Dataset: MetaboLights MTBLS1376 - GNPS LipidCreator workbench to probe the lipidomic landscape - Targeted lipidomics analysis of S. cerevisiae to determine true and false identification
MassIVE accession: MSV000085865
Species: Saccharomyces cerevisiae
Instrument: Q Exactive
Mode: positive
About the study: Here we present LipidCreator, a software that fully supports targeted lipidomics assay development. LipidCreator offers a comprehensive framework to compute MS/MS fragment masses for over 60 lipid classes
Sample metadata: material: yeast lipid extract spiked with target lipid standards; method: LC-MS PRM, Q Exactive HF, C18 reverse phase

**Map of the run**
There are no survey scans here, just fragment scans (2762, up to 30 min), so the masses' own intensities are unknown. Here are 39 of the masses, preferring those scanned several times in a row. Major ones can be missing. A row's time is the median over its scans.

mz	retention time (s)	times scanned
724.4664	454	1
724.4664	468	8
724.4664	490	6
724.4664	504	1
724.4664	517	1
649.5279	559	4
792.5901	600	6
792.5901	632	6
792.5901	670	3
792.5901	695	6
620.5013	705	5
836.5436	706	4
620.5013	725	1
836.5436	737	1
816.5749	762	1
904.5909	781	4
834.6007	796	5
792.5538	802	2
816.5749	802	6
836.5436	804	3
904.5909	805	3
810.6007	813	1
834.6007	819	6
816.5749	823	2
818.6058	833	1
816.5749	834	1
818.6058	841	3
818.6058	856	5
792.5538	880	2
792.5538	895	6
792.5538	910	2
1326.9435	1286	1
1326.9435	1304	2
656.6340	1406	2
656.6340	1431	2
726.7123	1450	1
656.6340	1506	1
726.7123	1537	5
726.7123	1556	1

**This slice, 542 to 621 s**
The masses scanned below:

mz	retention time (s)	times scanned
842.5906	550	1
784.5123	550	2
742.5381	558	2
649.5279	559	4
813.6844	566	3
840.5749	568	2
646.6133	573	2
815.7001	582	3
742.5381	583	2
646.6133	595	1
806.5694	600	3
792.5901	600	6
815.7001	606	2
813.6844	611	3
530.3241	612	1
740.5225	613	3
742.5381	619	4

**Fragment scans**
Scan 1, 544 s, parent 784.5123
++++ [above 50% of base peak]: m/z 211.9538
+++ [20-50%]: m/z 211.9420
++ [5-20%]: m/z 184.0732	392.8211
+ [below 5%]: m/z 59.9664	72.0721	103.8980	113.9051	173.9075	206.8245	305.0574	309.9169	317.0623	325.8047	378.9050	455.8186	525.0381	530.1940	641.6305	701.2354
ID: Ion formula probably C42H75NO10P+. This scan alone may not settle the call. Some main peaks are unassigned, so the spectrum may be mixed.

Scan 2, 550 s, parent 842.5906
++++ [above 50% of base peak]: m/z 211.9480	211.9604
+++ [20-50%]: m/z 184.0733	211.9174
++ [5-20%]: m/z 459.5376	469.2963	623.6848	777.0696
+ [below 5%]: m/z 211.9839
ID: Ion formula probably C46H85NO10P+. Some main peaks are unassigned, so the spectrum may be mixed.

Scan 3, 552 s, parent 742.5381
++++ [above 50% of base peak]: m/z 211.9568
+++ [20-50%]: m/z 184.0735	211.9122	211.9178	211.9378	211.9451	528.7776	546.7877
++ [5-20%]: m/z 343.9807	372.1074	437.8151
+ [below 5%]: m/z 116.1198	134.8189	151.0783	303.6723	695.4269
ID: Ion formula probably C41H77NO8P+. This scan alone may not settle the call. Some main peaks are unassigned, so the spectrum may be mixed.

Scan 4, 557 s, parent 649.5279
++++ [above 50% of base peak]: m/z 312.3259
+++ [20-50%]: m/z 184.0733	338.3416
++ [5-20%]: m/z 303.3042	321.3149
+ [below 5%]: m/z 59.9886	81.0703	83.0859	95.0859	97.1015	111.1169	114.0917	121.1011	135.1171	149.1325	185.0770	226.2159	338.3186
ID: C35H74N2O6P+; most likely C35H73N2O6P as [M+H]+. No structure assigned.
Annotated peaks: 97.1015 C7H13+ | 184.0733 C5H15NO4P+ | 303.3042 C22H39+ | 312.3259 C20H42NO+ | 321.3149 C22H41O+ | 338.3416 C22H44NO+

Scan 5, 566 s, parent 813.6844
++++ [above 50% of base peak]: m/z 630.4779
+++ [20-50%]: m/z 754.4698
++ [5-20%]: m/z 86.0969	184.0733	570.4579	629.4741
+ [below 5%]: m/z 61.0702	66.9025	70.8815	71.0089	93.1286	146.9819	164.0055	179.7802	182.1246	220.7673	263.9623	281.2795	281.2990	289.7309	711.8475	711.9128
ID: Ion formula probably C47H94N2O6P+.

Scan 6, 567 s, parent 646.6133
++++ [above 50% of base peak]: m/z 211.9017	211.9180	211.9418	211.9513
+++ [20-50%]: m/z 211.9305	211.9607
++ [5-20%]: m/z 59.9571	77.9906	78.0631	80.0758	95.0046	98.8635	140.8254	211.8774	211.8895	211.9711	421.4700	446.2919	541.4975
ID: Reads as inorganic or metal-containing ion.

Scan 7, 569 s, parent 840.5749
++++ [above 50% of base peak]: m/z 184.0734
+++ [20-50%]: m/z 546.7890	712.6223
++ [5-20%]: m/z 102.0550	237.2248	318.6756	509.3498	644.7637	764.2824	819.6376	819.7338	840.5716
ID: Ion formula probably C46H83NO10P+.
Annotated peaks: 102.0550 C4H8NO2+ | 184.0734 C5H15NO4P+ | 840.5716 C46H83NO10P+ precursor

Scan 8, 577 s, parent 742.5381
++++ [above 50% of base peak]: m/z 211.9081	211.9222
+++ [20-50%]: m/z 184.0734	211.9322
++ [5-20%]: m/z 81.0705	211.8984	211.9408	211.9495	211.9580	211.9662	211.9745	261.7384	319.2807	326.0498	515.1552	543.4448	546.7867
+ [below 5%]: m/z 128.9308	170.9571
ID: The ion is C41H77NO8P+. Some main peaks are unassigned, so the spectrum may be mixed.

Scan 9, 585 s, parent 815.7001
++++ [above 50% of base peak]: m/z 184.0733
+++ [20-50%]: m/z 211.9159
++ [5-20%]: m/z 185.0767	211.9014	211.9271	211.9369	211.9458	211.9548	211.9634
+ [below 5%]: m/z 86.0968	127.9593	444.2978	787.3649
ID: Fragments are those of a sphingomyelin. Mass fits SM 42:1;O2, C47H95N2O6P, as [M+H]+.
Annotated peaks: 184.0733 C5H15NO4P+

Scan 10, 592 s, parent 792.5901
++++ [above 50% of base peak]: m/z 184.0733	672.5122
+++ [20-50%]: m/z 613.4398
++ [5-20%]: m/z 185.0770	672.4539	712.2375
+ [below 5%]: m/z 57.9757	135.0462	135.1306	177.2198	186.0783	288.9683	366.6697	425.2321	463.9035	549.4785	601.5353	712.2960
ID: ether phosphatidylcholine; PC O-38:6; C46H82NO7P; [M+H]+.
Annotated peaks: 184.0733 C5H15NO4P+ | 672.5122 C41H71NO4P+ (loss of C5H12O3)

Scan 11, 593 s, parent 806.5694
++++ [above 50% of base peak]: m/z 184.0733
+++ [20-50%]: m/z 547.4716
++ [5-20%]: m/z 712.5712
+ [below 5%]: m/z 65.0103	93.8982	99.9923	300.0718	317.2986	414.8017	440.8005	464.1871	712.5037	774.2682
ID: phosphatidylcholine; PC 38:6; C46H80NO8P; [M+H]+.
Annotated peaks: 184.0733 C5H15NO4P+ | 547.4716 C35H63O4+

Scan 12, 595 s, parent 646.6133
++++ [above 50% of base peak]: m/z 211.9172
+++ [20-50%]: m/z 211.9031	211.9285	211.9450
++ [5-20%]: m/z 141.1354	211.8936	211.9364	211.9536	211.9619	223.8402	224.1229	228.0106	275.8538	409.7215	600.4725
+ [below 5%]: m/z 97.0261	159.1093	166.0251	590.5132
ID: Reads as inorganic or metal-containing ion. This scan alone may not settle the call.

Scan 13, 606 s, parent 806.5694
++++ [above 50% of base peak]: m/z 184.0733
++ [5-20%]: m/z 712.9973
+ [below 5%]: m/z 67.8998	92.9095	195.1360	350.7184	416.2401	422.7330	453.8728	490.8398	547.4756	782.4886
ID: phosphatidylcholine; PC 38:6; C46H80NO8P; [M+H]+.
Annotated peaks: 184.0733 C5H15NO4P+

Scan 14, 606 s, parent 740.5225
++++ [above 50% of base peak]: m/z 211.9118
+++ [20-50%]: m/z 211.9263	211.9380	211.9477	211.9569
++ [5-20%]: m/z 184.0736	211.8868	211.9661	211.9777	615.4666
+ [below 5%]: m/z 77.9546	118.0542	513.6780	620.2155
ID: Ion formula probably C41H75NO8P+. This scan alone may not settle the call. Some main peaks are unassigned, so the spectrum may be mixed.

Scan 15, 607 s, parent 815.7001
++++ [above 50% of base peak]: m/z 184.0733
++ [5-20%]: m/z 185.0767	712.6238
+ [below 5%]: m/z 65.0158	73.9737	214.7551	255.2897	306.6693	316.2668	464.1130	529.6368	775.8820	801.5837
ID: [M+H]+ of SM 42:1;O2, C47H95N2O6P (rule-based lipid annotation). Sum composition; the individual chains are not resolved.
Annotated peaks: 184.0733 C5H15NO4P+

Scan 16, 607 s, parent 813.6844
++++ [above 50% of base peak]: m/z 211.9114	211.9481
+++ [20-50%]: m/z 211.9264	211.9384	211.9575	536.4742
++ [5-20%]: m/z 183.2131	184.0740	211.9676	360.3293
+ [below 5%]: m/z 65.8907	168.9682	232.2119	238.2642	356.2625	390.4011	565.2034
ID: Ion formula probably C47H94N2O6P+. This scan alone may not settle the call. Some main peaks are unassigned, so the spectrum may be mixed.

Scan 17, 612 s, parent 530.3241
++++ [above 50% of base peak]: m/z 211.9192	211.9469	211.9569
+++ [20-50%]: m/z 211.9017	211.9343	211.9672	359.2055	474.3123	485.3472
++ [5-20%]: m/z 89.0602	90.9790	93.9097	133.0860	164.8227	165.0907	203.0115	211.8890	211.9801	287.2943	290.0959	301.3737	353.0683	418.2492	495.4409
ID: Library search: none. Formula: undetermined. Small ions: 133.0860 C6H13O3+, 89.0602 C4H9O2+.

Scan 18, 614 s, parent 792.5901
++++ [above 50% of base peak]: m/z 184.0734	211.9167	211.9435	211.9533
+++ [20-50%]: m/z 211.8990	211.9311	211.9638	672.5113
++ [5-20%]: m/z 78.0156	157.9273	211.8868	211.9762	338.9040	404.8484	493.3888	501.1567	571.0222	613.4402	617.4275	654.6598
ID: Lipid: PC O-38:6 (C46H82NO7P, [M+H]+).
Annotated peaks: 184.0734 C5H15NO4P+ | 672.5113 C41H71NO4P+ (loss of C5H12O3)

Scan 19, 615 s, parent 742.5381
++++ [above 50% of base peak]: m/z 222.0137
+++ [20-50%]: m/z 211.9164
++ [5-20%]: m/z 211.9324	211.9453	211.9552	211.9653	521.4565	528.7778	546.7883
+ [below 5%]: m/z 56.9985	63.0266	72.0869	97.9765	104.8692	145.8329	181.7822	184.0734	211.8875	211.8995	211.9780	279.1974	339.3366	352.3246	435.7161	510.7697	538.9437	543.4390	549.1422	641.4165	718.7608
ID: Ion formula probably C41H77NO8P+. The call may need more than this one scan.

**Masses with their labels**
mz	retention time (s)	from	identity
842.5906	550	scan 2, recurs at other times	tentatively C46H85NO10P+ (the spectrum may be mixed) (perhaps background, or a peak's tail)
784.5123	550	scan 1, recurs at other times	tentatively C42H75NO10P+ (the spectrum may be mixed) (perhaps background, or a peak's tail)
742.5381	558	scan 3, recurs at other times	tentatively C41H77NO8P+ (the spectrum may be mixed) (perhaps background, or a peak's tail)
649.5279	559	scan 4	probably C35H73N2O6P [M+H]+
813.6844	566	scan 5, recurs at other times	tentatively C47H94N2O6P+ (perhaps background, or a peak's tail)
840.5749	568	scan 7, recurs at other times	tentatively C46H83NO10P+ (perhaps background, or a peak's tail)
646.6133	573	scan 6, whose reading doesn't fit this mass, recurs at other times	unlabelled (perhaps background, or a peak's tail)
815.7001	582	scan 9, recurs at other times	SM 42:1;O2, C47H95N2O6P [M+H]+ (perhaps background, or a peak's tail)
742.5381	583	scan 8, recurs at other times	probably C41H77NO8P+ (the spectrum may be mixed) (perhaps background, or a peak's tail)
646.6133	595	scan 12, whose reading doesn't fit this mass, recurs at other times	unlabelled (perhaps background, or a peak's tail)
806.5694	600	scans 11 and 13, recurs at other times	PC 38:6, C46H80NO8P [M+H]+ (perhaps background, or a peak's tail)
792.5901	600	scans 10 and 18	PC O-38:6, C46H82NO7P [M+H]+
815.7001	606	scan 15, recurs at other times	SM 42:1;O2, C47H95N2O6P [M+H]+ (perhaps background, or a peak's tail)
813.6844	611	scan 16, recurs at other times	tentatively C47H94N2O6P+ (the spectrum may be mixed) (perhaps background, or a peak's tail)
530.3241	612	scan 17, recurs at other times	unlabelled (perhaps background, or a peak's tail)
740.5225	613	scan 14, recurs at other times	tentatively C41H75NO8P+ (the spectrum may be mixed) (perhaps background, or a peak's tail)
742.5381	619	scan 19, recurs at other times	tentatively C41H77NO8P+ (perhaps background, or a peak's tail)